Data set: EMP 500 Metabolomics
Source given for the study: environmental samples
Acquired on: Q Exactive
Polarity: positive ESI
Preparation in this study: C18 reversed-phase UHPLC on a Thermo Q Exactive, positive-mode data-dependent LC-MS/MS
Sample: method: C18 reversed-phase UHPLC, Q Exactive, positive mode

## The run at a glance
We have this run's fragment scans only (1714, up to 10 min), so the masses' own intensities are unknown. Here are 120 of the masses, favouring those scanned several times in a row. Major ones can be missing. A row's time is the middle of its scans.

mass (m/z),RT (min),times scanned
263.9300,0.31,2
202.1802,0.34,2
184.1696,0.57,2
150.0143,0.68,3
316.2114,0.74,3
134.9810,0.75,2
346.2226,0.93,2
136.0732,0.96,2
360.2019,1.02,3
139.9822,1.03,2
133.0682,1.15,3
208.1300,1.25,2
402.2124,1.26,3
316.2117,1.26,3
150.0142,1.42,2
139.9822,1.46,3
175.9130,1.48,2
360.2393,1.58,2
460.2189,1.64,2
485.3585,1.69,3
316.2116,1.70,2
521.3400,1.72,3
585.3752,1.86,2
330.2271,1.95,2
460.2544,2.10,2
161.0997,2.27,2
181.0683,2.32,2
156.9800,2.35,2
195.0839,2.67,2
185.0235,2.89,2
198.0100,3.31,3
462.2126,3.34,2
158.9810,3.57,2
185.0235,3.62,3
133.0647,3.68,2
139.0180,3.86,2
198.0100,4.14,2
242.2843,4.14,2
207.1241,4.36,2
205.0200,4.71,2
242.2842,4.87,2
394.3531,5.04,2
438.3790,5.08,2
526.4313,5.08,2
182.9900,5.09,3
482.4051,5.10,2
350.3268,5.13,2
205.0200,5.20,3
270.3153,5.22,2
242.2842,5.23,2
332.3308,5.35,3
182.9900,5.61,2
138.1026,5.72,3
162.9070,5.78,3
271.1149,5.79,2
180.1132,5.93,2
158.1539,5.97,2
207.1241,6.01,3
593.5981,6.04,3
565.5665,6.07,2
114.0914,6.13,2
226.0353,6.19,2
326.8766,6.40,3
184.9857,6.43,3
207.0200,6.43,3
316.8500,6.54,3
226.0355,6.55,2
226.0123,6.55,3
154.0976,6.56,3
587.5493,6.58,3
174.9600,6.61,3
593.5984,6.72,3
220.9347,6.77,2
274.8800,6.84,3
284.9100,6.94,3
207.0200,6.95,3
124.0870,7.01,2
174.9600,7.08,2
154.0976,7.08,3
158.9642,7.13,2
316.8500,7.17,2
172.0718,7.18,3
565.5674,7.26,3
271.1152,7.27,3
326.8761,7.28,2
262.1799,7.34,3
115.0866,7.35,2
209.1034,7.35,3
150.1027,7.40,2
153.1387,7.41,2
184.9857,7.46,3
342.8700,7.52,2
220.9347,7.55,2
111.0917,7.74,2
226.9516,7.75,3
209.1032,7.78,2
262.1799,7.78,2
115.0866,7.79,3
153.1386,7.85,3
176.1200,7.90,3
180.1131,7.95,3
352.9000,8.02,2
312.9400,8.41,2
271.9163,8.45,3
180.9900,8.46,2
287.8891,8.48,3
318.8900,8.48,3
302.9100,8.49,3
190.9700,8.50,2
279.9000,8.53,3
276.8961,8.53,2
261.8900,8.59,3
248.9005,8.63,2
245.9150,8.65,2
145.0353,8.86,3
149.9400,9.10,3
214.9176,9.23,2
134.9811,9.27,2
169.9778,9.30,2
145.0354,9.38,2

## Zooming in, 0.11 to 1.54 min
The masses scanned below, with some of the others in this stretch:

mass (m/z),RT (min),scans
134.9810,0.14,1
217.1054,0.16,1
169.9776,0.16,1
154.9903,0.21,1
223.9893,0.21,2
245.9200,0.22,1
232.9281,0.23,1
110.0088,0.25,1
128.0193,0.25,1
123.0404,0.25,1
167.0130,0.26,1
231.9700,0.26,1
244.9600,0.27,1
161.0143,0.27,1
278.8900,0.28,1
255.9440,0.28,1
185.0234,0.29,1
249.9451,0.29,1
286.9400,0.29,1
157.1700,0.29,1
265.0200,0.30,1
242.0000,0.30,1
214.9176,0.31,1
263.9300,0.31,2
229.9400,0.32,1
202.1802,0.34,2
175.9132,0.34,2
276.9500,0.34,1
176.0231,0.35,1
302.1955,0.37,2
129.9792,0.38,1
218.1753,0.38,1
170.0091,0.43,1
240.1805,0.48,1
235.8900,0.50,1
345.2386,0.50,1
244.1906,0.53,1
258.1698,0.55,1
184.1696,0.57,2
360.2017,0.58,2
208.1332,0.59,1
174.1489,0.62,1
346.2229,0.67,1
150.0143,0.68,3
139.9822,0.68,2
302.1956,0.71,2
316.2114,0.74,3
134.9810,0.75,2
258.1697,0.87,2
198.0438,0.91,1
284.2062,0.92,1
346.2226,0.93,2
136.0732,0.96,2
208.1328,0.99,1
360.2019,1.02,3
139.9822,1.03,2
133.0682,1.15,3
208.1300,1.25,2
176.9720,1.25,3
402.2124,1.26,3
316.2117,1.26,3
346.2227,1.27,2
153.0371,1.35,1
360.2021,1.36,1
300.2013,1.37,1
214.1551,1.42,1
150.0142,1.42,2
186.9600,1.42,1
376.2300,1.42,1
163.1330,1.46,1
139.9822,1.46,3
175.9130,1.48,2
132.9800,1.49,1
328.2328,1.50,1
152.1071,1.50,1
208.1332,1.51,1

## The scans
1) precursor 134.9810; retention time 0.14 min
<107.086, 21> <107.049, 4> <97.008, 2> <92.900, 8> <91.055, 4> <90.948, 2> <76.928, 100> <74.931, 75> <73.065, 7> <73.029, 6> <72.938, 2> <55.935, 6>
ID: Likely inorganic or metal-containing ion.

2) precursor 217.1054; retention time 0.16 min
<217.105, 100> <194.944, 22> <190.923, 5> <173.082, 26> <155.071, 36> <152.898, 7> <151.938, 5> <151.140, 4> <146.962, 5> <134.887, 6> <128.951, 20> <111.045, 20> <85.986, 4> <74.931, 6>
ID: Ion formula probably C9H14N4NaO+.

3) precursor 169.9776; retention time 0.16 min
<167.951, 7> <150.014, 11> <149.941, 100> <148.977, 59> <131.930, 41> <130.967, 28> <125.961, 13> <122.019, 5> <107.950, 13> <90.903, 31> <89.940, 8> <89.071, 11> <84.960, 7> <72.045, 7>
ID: Likely inorganic or metal-containing ion.

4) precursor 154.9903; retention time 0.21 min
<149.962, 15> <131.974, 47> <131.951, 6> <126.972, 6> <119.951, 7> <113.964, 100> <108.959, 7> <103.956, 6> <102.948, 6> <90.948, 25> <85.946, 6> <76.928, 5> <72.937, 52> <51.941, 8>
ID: Likely inorganic or metal-containing ion.

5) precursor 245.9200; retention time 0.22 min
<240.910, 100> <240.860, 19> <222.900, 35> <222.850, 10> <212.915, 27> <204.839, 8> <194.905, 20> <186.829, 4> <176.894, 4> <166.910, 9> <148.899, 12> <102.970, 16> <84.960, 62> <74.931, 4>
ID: Likely inorganic or metal-containing ion.

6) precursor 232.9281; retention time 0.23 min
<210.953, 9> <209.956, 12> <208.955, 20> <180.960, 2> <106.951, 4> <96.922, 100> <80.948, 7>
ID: Likely inorganic or metal-containing ion. This scan alone may not settle the call.

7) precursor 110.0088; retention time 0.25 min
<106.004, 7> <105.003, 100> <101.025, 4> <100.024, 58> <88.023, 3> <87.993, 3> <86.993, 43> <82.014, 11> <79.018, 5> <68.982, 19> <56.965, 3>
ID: Reads as magnesium adduct ion (MgC3H4NO2+).

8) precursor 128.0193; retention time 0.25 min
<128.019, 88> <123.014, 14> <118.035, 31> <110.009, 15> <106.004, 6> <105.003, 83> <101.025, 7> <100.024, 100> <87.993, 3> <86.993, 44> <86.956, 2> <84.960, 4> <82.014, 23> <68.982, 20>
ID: Reads as magnesium adduct ion (MgC3H6NO3+).

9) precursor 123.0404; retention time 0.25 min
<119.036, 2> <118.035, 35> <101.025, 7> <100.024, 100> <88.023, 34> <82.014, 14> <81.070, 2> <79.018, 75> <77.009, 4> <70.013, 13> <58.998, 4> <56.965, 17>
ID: Reads as magnesium adduct ion (MgC4H7N2O+). This scan alone may not settle the call.

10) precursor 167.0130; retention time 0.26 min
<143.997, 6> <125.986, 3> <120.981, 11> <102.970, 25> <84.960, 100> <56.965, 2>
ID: Reads as calcium adduct ion (CaC5H7N2O2+).

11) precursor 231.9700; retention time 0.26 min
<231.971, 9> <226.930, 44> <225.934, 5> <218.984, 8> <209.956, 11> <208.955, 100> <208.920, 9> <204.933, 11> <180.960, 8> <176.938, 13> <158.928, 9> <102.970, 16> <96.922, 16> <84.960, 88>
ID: Likely inorganic or metal-containing ion.

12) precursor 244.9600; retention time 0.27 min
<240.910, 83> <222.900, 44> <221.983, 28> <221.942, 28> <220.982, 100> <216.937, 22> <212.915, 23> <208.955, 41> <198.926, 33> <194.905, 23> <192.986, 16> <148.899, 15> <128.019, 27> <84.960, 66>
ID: Likely inorganic or metal-containing ion.

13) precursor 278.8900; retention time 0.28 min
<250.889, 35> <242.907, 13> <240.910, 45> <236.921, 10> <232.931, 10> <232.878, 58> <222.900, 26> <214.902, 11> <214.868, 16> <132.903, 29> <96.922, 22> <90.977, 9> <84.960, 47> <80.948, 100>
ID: Likely inorganic or metal-containing ion.

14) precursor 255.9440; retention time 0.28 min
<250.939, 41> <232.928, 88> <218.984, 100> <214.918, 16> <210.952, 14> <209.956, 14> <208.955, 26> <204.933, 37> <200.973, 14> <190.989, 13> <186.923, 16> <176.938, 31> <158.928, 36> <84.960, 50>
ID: Likely inorganic or metal-containing ion.

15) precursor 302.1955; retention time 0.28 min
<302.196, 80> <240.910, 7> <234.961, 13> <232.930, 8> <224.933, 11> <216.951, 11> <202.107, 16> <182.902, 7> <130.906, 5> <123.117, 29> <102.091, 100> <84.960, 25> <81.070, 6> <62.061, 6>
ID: Ion formula probably C15H28NO5+.
Peak formulas, by exact mass:
m/z 62.061 C2H8NO+
m/z 81.070 C6H9+
m/z 102.091 C5H12NO+
m/z 123.117 C9H15+
m/z 202.107 C9H16NO4+
m/z 302.196 C15H28NO5+ precursor

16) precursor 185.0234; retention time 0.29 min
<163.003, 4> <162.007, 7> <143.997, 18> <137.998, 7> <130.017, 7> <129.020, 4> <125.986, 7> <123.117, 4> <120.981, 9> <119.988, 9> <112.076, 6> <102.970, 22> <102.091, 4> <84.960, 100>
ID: Reads as calcium adduct ion (CaC5H9N2O3+).

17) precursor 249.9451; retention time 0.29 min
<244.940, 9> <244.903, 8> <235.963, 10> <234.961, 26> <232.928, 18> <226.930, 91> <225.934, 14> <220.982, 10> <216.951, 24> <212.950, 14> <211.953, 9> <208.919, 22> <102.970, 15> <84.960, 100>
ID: Likely inorganic or metal-containing ion.

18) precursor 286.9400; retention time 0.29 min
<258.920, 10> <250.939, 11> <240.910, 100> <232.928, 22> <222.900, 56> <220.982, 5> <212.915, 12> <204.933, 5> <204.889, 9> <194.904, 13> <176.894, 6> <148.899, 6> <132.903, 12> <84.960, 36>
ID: Likely inorganic or metal-containing ion.

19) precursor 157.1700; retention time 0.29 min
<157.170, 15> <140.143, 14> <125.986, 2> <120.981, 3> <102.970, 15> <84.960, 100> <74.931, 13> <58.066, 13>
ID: Composition C9H21N2+; not identified further. Much of the strong signal is not assigned to this ion.

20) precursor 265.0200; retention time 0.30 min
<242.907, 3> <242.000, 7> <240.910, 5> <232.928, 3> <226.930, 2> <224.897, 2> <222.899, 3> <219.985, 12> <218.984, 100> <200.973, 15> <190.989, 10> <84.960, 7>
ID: Likely inorganic or metal-containing ion.

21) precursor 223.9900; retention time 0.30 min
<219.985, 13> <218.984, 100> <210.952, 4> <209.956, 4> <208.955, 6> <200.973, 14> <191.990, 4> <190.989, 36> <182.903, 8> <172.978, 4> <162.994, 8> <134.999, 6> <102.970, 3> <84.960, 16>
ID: Likely metal adduct ion.

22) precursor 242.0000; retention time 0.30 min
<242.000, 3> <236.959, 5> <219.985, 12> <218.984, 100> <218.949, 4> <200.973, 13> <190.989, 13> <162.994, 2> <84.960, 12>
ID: Likely inorganic or metal-containing ion.

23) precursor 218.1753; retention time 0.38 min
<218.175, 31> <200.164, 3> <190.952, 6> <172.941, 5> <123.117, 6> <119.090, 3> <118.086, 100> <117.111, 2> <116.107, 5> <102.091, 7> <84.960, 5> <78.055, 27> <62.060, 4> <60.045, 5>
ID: C11H24NO3+; most likely C11H23NO3 as [M+H]+. No structure assigned.
Peak formulas, by exact mass:
m/z 60.045 C2H6NO+
m/z 62.060 C2H8NO+
m/z 78.055 C2H8NO2+
m/z 102.091 C5H12NO+
m/z 116.107 C6H14NO+
m/z 118.086 C5H12NO2+
m/z 123.117 C9H15+
m/z 218.175 C11H24NO3+ precursor
Structure candidates for C11H23NO3 [M+H]+, most likely first:
CC1(C)CC(O)CC(C)(C)N1CC(O)O (in silico), p=0.06
CC1(C)CC(O)CC(C)(CO)N1CCO (in silico), p=0.04
1-(2-hydroxyethoxy)-2,2,6,6-tetramethylpiperidin-4-ol, CC1(C)CC(O)CC(C)(C)N1OCCO, p=0.03
other, p=0.87

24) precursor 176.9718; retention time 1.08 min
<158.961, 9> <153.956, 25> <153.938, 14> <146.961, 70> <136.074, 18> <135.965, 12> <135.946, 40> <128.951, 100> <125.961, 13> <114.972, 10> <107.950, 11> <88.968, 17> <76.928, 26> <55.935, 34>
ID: Likely inorganic or metal-containing ion.

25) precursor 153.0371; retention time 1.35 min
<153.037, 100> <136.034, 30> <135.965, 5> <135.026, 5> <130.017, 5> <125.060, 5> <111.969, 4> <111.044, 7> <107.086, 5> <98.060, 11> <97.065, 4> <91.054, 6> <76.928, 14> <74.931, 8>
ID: Composition C8H9OS+; not identified further.

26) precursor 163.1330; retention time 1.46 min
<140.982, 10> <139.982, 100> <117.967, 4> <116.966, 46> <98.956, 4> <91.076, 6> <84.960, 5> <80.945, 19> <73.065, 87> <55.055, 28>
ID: Composition C8H19O3+; not identified further. Much of the strong signal is not assigned to this ion.

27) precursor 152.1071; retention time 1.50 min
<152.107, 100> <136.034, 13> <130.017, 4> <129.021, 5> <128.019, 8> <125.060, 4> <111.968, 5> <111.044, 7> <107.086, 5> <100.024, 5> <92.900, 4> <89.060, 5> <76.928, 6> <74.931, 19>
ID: Composition C9H14NO+; not identified further. This scan alone may not settle the call.

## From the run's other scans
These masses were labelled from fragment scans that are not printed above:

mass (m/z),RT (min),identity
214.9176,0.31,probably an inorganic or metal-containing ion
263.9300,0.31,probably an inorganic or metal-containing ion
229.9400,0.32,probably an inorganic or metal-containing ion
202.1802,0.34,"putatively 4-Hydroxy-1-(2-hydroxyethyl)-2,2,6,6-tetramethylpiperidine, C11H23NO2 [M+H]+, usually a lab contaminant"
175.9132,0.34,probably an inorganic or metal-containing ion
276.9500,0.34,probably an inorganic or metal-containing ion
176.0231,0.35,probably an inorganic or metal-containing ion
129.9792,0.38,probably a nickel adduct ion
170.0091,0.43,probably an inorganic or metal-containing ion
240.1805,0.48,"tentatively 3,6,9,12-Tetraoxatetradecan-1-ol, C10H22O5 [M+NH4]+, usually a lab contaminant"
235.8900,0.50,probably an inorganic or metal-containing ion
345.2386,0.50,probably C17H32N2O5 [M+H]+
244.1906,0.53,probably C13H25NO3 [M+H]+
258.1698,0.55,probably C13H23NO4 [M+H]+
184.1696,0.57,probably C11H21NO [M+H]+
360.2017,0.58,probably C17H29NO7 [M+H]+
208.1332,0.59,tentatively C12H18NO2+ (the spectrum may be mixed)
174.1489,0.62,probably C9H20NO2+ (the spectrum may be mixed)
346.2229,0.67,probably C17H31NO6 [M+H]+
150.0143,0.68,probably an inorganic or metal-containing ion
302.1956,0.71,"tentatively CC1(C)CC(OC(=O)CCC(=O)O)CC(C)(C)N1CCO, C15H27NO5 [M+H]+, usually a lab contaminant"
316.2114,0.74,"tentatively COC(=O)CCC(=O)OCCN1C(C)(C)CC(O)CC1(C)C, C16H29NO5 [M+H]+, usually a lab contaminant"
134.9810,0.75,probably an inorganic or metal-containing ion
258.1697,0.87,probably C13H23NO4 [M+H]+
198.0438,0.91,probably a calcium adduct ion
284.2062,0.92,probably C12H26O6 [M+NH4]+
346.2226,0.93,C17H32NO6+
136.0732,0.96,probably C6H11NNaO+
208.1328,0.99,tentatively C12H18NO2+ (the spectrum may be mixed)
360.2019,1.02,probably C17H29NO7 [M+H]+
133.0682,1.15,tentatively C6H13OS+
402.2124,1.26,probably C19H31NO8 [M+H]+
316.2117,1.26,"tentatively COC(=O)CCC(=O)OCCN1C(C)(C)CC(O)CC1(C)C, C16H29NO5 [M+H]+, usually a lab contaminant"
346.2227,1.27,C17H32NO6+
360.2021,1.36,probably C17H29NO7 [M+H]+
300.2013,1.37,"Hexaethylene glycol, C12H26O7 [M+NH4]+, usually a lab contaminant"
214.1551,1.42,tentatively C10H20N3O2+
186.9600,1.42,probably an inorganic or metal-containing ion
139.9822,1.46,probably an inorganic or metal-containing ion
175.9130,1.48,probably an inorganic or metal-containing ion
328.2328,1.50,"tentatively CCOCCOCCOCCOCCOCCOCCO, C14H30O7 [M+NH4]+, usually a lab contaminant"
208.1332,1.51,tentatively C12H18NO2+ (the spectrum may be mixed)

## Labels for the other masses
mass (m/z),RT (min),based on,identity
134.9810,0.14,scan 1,probably an inorganic or metal-containing ion
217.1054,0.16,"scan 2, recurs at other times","tentatively C9H14N4NaO+ (perhaps background, or a peak's tail)"
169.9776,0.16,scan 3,probably an inorganic or metal-containing ion
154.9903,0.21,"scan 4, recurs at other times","probably an inorganic or metal-containing ion (perhaps background, or a peak's tail)"
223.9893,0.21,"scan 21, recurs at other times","probably a metal adduct ion (perhaps background, or a peak's tail)"
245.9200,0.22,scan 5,probably an inorganic or metal-containing ion
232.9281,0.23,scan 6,probably an inorganic or metal-containing ion
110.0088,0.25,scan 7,probably a magnesium adduct ion
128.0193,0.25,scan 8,probably a magnesium adduct ion
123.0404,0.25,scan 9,probably a magnesium adduct ion
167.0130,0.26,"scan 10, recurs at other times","probably a calcium adduct ion (perhaps background, or a peak's tail)"
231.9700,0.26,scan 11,probably an inorganic or metal-containing ion
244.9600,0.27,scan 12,probably an inorganic or metal-containing ion
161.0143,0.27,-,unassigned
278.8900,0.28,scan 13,probably an inorganic or metal-containing ion
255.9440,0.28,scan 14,probably an inorganic or metal-containing ion
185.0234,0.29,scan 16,probably a calcium adduct ion
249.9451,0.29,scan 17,probably an inorganic or metal-containing ion
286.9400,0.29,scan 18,probably an inorganic or metal-containing ion
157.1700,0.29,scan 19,probably C9H21N2+ (the spectrum may be mixed)
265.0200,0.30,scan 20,probably an inorganic or metal-containing ion
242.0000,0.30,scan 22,probably an inorganic or metal-containing ion
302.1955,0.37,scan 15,tentatively C15H28NO5+
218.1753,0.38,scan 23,probably C11H23NO3 [M+H]+
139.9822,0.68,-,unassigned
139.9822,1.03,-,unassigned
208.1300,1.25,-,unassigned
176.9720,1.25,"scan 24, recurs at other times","probably an inorganic or metal-containing ion (perhaps background, or a peak's tail)"
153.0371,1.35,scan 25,probably C8H9OS+
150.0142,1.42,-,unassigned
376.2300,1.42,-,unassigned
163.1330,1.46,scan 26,probably C8H19O3+ (the spectrum may be mixed)
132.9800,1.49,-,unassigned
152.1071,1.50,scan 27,probably C9H14NO+